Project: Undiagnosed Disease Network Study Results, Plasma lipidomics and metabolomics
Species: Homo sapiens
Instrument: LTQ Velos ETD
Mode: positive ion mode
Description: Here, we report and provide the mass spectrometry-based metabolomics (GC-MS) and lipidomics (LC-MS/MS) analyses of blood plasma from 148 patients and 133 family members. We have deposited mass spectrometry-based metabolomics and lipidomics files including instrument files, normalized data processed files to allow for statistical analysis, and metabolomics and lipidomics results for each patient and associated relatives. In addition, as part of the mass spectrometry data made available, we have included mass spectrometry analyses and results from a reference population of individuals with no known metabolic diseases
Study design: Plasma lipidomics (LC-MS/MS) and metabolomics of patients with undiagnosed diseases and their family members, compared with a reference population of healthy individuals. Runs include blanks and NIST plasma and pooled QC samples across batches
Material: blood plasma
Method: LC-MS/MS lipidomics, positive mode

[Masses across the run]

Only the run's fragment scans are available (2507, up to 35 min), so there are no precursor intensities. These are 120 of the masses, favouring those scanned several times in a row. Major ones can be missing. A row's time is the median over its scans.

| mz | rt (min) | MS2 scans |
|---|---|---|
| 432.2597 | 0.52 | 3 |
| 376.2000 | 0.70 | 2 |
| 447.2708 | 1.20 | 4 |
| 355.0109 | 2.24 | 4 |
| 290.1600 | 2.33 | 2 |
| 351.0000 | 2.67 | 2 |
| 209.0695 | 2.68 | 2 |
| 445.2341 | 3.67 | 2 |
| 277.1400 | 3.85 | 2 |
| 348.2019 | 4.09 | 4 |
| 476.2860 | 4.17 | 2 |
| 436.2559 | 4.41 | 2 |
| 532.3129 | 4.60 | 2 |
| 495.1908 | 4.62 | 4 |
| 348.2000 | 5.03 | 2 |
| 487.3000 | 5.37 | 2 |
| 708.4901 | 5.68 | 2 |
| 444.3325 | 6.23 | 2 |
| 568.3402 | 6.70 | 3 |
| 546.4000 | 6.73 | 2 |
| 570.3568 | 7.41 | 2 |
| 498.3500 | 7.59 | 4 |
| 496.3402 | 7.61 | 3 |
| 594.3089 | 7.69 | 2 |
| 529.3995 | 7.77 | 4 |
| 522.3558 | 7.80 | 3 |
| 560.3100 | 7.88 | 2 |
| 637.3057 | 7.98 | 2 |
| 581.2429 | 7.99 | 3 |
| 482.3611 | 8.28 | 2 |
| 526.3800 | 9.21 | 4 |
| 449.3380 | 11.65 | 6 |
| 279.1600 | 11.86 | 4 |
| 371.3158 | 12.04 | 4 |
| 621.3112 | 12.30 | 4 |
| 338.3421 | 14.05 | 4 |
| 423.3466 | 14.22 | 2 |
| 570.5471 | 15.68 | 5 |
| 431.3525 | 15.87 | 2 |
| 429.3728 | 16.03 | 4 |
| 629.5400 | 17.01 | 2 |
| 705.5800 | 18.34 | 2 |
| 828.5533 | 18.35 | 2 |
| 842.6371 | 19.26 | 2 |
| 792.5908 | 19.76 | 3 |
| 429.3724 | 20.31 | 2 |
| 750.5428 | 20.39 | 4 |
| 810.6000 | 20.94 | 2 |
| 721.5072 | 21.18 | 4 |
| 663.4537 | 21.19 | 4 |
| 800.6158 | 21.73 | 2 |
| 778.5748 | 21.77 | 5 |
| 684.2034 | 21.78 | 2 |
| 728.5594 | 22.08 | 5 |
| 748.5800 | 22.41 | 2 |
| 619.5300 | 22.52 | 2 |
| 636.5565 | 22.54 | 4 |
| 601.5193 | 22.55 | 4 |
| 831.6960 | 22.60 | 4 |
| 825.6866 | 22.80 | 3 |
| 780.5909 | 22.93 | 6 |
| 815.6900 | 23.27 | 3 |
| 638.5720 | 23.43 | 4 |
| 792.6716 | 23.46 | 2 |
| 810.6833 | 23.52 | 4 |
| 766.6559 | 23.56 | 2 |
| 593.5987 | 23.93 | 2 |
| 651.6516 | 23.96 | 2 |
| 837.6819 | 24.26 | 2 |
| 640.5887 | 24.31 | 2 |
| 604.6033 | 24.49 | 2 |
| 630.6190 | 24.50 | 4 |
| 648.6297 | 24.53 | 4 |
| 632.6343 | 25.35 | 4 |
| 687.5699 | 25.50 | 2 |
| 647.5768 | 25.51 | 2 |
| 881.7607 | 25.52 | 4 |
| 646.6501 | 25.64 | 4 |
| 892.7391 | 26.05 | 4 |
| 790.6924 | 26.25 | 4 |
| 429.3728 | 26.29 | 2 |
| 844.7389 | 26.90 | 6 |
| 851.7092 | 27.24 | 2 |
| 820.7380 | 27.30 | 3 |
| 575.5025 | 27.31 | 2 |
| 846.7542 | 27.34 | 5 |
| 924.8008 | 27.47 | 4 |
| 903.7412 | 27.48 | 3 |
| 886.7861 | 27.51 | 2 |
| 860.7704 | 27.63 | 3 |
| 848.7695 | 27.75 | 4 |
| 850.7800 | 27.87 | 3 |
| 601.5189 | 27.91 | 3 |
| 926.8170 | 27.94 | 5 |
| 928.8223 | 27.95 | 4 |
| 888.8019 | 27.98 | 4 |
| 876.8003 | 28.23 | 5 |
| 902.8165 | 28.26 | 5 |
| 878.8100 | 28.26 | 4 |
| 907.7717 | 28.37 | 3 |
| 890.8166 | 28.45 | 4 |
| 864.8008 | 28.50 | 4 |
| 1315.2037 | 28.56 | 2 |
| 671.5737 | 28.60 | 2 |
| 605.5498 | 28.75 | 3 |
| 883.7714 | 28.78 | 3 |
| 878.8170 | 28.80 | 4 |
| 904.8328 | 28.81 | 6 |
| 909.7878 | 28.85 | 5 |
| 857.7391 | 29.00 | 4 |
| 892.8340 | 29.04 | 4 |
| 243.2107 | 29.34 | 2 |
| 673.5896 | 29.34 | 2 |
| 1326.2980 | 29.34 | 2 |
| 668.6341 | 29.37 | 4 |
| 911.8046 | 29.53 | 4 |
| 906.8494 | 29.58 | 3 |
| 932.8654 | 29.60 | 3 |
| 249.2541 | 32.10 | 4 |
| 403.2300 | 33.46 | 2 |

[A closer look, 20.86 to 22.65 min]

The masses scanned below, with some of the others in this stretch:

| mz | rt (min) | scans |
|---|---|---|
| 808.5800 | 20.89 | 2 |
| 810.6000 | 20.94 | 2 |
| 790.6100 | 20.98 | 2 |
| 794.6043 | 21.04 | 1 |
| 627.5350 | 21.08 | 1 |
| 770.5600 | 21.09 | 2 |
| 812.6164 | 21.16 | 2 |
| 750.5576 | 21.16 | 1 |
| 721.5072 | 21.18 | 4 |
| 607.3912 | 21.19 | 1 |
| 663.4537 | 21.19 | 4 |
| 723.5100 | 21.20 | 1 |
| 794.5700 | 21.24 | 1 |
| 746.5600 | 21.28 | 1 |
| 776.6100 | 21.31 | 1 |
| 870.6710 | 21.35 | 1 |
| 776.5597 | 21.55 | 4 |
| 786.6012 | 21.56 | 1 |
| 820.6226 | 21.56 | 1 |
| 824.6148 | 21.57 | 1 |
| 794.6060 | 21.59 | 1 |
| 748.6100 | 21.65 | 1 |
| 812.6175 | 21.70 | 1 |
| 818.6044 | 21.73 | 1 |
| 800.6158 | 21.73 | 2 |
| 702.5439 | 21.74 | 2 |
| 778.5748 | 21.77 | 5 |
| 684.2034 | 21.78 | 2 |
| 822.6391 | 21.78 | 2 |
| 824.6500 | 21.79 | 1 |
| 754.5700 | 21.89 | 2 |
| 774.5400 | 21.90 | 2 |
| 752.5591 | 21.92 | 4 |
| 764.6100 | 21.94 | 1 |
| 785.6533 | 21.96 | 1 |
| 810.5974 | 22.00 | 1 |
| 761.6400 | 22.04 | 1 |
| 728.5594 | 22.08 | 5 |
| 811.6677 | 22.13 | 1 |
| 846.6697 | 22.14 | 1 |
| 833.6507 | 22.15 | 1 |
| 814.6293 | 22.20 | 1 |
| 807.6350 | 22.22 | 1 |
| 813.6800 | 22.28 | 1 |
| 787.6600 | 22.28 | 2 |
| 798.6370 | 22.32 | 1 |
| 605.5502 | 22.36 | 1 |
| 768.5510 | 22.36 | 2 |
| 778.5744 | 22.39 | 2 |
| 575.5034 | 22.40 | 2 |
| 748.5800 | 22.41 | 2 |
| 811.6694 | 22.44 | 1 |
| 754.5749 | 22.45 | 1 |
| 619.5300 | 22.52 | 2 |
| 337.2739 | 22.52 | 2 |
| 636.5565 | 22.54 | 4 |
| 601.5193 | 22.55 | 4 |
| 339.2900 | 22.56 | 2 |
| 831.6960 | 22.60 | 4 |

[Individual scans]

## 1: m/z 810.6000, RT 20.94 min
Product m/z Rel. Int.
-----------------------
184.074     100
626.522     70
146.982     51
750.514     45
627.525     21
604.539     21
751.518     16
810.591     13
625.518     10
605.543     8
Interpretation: Likely formula C46H84NO8P ([M+H]+, ion C46H85NO8P+). (p = 0.99). Likely class: Glycerophospholipids.
Assigned peaks:
- 184.074 C5H15NO4P+

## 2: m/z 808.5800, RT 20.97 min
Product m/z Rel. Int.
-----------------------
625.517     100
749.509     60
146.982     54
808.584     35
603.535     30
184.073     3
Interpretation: Tentative composition C44H84NNaO8P+. (p = 0.64). Likely class: Glycerophospholipids.
Assigned peaks:
- 146.982 C2H5NaO4P+
- 749.509 C41H75NaO8P+
- 808.584 C44H84NNaO8P+ precursor

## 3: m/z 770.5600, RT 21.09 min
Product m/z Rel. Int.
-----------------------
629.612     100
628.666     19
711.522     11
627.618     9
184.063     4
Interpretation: Tentative composition C43H79NO8P+.

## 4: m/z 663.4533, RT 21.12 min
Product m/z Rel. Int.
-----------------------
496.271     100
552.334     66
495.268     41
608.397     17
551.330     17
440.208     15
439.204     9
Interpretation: [M+H]+ of C42H63O4P, probably Tris(2,4-di-tert-butylphenyl)phosphate, CC(C)(C)c1ccc(OP(=O)(Oc2ccc(C(C)(C)C)cc2C(C)(C)C)Oc2ccc(C(C)(C)C)cc2C(C)(C)C)c(C(C)(C)C)c1.

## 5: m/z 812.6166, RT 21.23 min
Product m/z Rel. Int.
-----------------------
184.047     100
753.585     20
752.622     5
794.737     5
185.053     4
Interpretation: Composition C46H87NO8P+; not identified further. This scan alone may not settle the call.

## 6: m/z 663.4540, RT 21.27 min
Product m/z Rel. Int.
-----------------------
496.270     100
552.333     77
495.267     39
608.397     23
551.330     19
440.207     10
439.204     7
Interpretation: [M+H]+ of C42H63O4P, probably Tris(2,4-di-tert-butylphenyl)phosphate, CC(C)(C)c1ccc(OP(=O)(Oc2ccc(C(C)(C)C)cc2C(C)(C)C)Oc2ccc(C(C)(C)C)cc2C(C)(C)C)c(C(C)(C)C)c1.

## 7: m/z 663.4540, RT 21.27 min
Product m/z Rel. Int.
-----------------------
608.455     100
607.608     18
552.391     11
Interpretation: Composition C42H64O4P+; not identified further. This scan alone may not settle the call. Some main peaks are unassigned, so the spectrum may be mixed.

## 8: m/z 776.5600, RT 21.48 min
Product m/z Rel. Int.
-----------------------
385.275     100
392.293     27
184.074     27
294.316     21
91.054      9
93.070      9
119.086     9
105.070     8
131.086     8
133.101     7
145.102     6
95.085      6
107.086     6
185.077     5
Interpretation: Composition C45H79NO7P+; not identified further. (p = 1.00). Likely class: Glycerophospholipids.
Assigned peaks:
- 91.054 C7H7+
- 93.070 C7H9+
- 95.085 C7H11+
- 105.070 C8H9+
- 107.086 C8H11+
- 119.086 C9H11+
- 131.086 C10H11+
- 133.101 C10H13+
- 145.102 C11H13+
- 184.074 C5H15NO4P+
- 294.316 C20H40N+
- 385.275 C25H37O3+

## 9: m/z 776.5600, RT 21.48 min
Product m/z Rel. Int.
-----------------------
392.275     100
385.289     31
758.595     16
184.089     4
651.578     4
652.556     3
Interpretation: Tentative composition C45H79NO7P+. This scan alone may not settle the call.

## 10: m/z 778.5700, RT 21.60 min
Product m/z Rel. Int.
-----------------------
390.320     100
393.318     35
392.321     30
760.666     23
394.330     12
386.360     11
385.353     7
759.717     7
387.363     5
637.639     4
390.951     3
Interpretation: Composition C45H81NO7P+; not identified further. This scan alone may not settle the call.

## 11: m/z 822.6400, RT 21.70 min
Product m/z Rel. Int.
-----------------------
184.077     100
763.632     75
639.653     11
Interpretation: Tentative composition C48H89NO7P+. This scan alone may not settle the call.

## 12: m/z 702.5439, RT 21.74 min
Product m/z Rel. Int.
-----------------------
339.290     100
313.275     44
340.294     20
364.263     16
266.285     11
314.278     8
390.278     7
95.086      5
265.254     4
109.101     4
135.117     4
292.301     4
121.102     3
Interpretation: Composition C39H77NO7P+; not identified further. (p = 0.99). Likely class: Glycerophospholipids.
Assigned peaks:
- 95.086 C7H11+
- 266.285 C18H36N+
- 313.275 C19H37O3+
- 339.290 C21H39O3+
- 390.278 C20H41NO4P+

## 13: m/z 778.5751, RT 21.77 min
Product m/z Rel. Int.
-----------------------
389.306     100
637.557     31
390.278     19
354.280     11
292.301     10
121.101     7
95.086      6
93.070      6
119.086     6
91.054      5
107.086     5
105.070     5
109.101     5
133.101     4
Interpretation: Likely formula C45H80NO7P ([M+H]+, ion C45H81NO7P+). (p = 0.99). Likely class: Glycerophospholipids.
Assigned peaks:
- 91.054 C7H7+
- 93.070 C7H9+
- 95.086 C7H11+
- 105.070 C8H9+
- 107.086 C8H11+
- 109.101 C8H13+
- 119.086 C9H11+
- 121.101 C9H13+
- 133.101 C10H13+
- 292.301 C20H38N+
- 354.280 C24H36NO+
- 389.306 C25H41O3+
- 637.557 C43H73O3+

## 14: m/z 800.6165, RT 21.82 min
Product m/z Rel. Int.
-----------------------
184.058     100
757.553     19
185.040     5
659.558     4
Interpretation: Tentative composition C45H87NO8P+.

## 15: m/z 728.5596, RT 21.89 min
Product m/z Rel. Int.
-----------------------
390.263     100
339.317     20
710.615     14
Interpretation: Tentative composition C41H79NO7P+. (p = 0.74).
Assigned peaks:
- 390.263 C23H36NO4+

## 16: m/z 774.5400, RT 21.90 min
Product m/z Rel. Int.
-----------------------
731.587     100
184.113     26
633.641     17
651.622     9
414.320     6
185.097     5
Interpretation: Tentative composition C45H77NO7P+. This scan alone may not settle the call. Some main peaks are unassigned, so the spectrum may be mixed.

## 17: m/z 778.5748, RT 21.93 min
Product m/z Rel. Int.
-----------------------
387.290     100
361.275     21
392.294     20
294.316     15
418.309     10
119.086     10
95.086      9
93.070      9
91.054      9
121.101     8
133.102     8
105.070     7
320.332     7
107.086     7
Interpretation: Composition C45H81NO7P+; not identified further. (p = 1.00). Likely class: Glycerophospholipids.
Assigned peaks:
- 91.054 C7H7+
- 93.070 C7H9+
- 95.086 C7H11+
- 105.070 C8H9+
- 107.086 C8H11+
- 119.086 C9H11+
- 121.101 C9H13+
- 133.102 C10H13+
- 294.316 C20H40N+
- 320.332 C22H42N+
- 361.275 C23H37O3+
- 387.290 C25H39O3+

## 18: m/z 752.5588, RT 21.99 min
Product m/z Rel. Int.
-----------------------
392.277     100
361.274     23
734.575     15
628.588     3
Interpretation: Tentative composition C43H79NO7P+.

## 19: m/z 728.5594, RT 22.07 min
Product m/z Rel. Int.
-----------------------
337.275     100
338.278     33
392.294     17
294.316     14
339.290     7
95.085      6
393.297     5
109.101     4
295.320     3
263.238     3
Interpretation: Composition C41H79NO7P+; not identified further. (p = 1.00). Likely class: Glycerophospholipids.
Assigned peaks:
- 95.085 C7H11+
- 109.101 C8H13+
- 294.316 C20H40N+
- 337.275 C21H37O3+
- 339.290 C21H39O3+

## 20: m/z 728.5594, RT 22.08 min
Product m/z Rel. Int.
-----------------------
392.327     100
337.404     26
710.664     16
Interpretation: Likely formula C41H80NO8P ([M+H-H2O]+, ion C41H79NO7P+). (p = 0.72). Likely class: Glycerophospholipids.
Assigned peaks:
- 392.327 C25H44O3+•

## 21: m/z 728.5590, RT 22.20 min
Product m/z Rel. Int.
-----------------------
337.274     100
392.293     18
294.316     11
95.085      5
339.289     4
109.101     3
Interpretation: Composition C41H79NO7P+; not identified further. (p = 1.00). Likely class: Glycerophospholipids.
Assigned peaks:
- 95.085 C7H11+
- 294.316 C20H40N+
- 337.274 C21H37O3+

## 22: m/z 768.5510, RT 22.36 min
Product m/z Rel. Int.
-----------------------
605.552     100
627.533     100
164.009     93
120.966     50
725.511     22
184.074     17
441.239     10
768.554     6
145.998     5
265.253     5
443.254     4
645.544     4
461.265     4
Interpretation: Composition C41H80NNaO8P+; not identified further. (p = 0.97). Likely class: Glycerophospholipids.
Assigned peaks:
- 145.998 C2H6NNaO3P+
- 164.009 C2H8NNaO4P+
- 265.253 C18H33O+
- 441.239 C21H39NaO6P+
- 627.533 C39H72NaO4+
- 645.544 C39H74NaO5+
- 725.511 C39H75NaO8P+
- 768.554 C41H80NNaO8P+ precursor

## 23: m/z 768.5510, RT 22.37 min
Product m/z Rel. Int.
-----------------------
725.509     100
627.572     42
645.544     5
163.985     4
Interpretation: Likely the lipid PE 36:1 (C41H80NO8P, [M+Na]+). This scan alone may not settle the call. (p = 0.89).
Assigned peaks:
- 645.544 C39H74NaO5+
- 725.509 C39H75NaO8P+

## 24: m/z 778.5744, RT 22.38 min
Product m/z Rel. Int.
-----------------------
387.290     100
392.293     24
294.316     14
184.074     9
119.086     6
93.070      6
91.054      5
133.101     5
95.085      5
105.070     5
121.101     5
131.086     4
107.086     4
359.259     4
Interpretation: Composition C45H81NO7P+; not identified further. (p = 1.00). Likely class: Glycerophospholipids.
Assigned peaks:
- 91.054 C7H7+
- 93.070 C7H9+
- 95.085 C7H11+
- 105.070 C8H9+
- 107.086 C8H11+
- 119.086 C9H11+
- 121.101 C9H13+
- 131.086 C10H11+
- 133.101 C10H13+
- 184.074 C5H15NO4P+
- 294.316 C20H40N+
- 387.290 C25H39O3+

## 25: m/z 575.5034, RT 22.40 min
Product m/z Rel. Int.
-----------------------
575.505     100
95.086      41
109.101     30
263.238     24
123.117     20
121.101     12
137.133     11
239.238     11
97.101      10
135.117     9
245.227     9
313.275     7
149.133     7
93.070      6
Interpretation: Composition C37H67O4+; not identified further. (p = 0.99). Likely class: Glycerolipids.
Assigned peaks:
- 93.070 C7H9+
- 95.086 C7H11+
- 97.101 C7H13+
- 109.101 C8H13+
- 121.101 C9H13+
- 123.117 C9H15+
- 135.117 C10H15+
- 137.133 C10H17+
- 149.133 C11H17+
- 239.238 C16H31O+
- 245.227 C18H29+
- 263.238 C18H31O+
- 313.275 C19H37O3+
- 575.505 C37H67O4+ precursor

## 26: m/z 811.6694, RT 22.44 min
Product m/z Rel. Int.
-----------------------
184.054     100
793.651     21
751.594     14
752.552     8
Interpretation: Tentative composition C47H92N2O6P+. This scan alone may not settle the call. Some main peaks are unassigned, so the spectrum may be mixed.

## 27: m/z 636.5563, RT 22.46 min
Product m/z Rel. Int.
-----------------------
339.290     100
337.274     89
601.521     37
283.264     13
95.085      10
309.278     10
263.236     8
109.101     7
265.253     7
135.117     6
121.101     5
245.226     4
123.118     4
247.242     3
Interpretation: [M+NH4]+ of DG 18:1_18:2, C39H70O5 (rule-based lipid annotation). Double-bond positions are not determined.
Assigned peaks:
- 95.085 C7H11+
- 109.101 C8H13+
- 121.101 C9H13+
- 135.117 C10H15+
- 263.236 C18H31O+
- 265.253 C18H33O+
- 283.264 C18H35O2+
- 309.278 C20H37O2+
- 337.274 C21H37O3+
- 339.290 C21H39O3+
- 601.521 C39H69O4+

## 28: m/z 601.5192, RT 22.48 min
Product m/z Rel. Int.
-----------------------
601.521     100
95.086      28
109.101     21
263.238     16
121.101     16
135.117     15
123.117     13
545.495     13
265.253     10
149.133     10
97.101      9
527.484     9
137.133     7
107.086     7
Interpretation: Elutes with scan 27, and together they fit one molecule, C39H70O5, as [M+NH4]+ there and [M+H-H2O]+ here. That would make the ion C39H69O4+.
Assigned peaks:
- 95.086 C7H11+
- 97.101 C7H13+
- 107.086 C8H11+
- 109.101 C8H13+
- 121.101 C9H13+
- 123.117 C9H15+
- 135.117 C10H15+
- 137.133 C10H17+
- 149.133 C11H17+
- 263.238 C18H31O+
- 265.253 C18H33O+
- 527.484 C36H63O2+
- 545.495 C36H65O3+
- 601.521 C39H69O4+ precursor

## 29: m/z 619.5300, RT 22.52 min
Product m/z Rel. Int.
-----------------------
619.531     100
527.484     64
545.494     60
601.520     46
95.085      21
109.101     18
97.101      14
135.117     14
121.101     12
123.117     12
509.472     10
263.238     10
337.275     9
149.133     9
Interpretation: Appears at about the same time as scan 27, and together they fit one molecule, C39H70O5, as [M+NH4]+ there and [M+H]+ here. The ion is then C39H71O5+.
Assigned peaks:
- 95.085 C7H11+
- 97.101 C7H13+
- 109.101 C8H13+
- 121.101 C9H13+
- 123.117 C9H15+
- 135.117 C10H15+
- 149.133 C11H17+
- 263.238 C18H31O+
- 337.275 C21H37O3+
- 509.472 C36H61O+
- 527.484 C36H63O2+
- 545.494 C36H65O3+
- 601.520 C39H69O4+
- 619.531 C39H71O5+ precursor

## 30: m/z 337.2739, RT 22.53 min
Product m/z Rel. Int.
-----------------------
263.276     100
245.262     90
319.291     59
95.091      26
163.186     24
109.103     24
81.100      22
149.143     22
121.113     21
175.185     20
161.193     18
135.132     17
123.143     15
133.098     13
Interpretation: Tentative composition C21H37O3+.

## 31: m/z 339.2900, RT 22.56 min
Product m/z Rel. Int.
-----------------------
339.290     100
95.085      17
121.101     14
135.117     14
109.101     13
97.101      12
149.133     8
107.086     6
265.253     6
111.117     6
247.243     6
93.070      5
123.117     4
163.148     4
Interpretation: Composition C21H39O3+; not identified further. (p = 1.00).
Assigned peaks:
- 93.070 C7H9+
- 95.085 C7H11+
- 97.101 C7H13+
- 107.086 C8H11+
- 109.101 C8H13+
- 111.117 C8H15+
- 121.101 C9H13+
- 123.117 C9H15+
- 135.117 C10H15+
- 149.133 C11H17+
- 163.148 C12H19+
- 247.243 C18H31+
- 265.253 C18H33O+
- 339.290 C21H39O3+ precursor

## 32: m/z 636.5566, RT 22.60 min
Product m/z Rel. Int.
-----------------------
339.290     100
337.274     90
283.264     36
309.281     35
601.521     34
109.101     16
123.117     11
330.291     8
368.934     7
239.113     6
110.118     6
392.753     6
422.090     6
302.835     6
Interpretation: Level 3: DG 18:1_18:2 | C39H70O5 | [M+NH4]+.
Assigned peaks:
- 109.101 C8H13+
- 123.117 C9H15+
- 283.264 C18H35O2+
- 309.281 C20H37O2+
- 337.274 C21H37O3+
- 339.290 C21H39O3+
- 601.521 C39H69O4+

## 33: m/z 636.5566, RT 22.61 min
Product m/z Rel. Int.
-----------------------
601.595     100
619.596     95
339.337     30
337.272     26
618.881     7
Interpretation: Reads as inorganic or metal-containing ion. (p = 0.80)

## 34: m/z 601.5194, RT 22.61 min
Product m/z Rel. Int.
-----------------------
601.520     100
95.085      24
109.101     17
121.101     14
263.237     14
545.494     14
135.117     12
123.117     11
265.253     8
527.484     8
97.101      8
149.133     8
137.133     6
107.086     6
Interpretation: Elutes with scan 27, and the two masses fit one molecule, C39H70O5, as [M+NH4]+ there and [M+H-H2O]+ here. That would make the ion C39H69O4+.
Assigned peaks:
- 95.085 C7H11+
- 97.101 C7H13+
- 107.086 C8H11+
- 109.101 C8H13+
- 121.101 C9H13+
- 123.117 C9H15+
- 135.117 C10H15+
- 137.133 C10H17+
- 149.133 C11H17+
- 263.237 C18H31O+
- 265.253 C18H33O+
- 527.484 C36H63O2+
- 545.494 C36H65O3+
- 601.520 C39H69O4+ precursor

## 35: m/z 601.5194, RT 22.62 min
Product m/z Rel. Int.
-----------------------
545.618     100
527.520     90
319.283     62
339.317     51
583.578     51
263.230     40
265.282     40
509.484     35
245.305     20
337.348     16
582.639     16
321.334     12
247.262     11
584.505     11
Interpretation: Appears at about the same time as scan 27, and together they fit one molecule, C39H70O5, as [M+NH4]+ there and [M+H-H2O]+ here. The ion is then C39H69O4+.

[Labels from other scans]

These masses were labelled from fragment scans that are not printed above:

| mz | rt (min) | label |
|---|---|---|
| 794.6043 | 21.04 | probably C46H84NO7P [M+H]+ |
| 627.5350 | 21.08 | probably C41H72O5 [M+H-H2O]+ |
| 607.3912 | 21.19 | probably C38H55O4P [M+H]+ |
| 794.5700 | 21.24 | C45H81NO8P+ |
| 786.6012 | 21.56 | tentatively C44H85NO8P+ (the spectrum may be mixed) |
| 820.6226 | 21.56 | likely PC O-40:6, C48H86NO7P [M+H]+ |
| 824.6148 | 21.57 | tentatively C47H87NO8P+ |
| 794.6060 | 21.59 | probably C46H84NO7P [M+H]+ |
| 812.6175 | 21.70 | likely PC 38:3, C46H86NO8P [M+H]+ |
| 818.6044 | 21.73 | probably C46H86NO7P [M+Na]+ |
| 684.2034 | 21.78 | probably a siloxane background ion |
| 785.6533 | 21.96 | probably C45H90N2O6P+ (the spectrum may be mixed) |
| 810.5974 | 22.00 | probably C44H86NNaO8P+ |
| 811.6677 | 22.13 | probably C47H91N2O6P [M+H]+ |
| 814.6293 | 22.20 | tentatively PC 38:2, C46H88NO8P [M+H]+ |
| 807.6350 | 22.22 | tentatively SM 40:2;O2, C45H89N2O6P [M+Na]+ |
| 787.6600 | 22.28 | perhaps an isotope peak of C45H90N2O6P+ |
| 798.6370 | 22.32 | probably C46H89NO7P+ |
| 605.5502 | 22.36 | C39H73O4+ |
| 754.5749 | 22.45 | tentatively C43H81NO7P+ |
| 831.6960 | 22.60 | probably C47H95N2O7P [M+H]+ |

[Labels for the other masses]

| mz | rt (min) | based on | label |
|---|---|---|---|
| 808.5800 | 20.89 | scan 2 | tentatively C44H84NNaO8P+ |
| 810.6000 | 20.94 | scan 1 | probably C46H84NO8P [M+H]+ |
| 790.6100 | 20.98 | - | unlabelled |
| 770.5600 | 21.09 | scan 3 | perhaps an isotope peak of C43H79NO8P+ |
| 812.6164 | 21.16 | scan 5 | probably C46H87NO8P+ |
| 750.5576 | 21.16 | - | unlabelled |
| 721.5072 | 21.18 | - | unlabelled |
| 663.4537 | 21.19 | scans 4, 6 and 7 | likely Tris(2,4-di-tert-butylphenyl)phosphate, C42H63O4P [M+H]+, usually a lab contaminant |
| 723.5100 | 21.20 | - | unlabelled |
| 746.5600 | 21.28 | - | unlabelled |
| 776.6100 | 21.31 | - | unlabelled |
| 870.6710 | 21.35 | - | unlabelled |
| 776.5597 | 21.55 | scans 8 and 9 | C45H79NO7P+ |
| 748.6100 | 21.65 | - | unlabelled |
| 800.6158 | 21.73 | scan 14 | tentatively C45H87NO8P+ |
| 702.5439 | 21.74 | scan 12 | C39H77NO7P+ |
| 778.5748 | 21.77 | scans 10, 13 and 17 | probably C45H80NO7P [M+H]+ |
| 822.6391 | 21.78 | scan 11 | tentatively C48H89NO7P+ |
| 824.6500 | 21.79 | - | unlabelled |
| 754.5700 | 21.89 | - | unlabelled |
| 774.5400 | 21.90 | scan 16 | tentatively C45H77NO7P+ (the spectrum may be mixed) |
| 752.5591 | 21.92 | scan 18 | tentatively C43H79NO7P+ |
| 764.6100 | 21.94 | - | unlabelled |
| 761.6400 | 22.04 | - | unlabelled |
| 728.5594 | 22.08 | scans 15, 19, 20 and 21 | probably C41H80NO8P [M+H-H2O]+ |
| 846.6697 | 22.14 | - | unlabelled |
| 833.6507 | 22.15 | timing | probably [M+Na]+ of the molecule that gives 811.6677 (C47H91N2O6P) |
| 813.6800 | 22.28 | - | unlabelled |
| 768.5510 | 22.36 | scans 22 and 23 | likely PE 36:1, C41H80NO8P [M+Na]+ |
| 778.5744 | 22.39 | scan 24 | C45H81NO7P+ |
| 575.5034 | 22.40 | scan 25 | C37H67O4+ |
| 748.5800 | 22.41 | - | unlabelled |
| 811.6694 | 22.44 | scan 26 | tentatively C47H92N2O6P+ (the spectrum may be mixed) |
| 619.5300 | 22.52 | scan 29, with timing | probably [M+H]+ of the molecule that gives 636.5565 (DG 18:1_18:2) |
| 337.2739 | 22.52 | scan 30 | tentatively C21H37O3+ |
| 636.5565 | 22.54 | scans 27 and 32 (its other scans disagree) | DG 18:1_18:2, C39H70O5 [M+NH4]+ |
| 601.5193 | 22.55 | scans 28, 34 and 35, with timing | probably [M+H-H2O]+ of the molecule that gives 636.5565 (DG 18:1_18:2) |
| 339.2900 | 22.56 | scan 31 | C21H39O3+ |

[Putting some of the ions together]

- At 22.13 min, 2 masses probably come from one molecule, C47H91N2O6P: 811.6677 [M+H]+ and 833.6507 [M+Na]+.
- At 22.54 min, 3 masses probably come from one molecule, DG 18:1_18:2 (C39H70O5): 636.5565 [M+NH4]+, 619.5300 [M+H]+ and 601.5193 [M+H-H2O]+.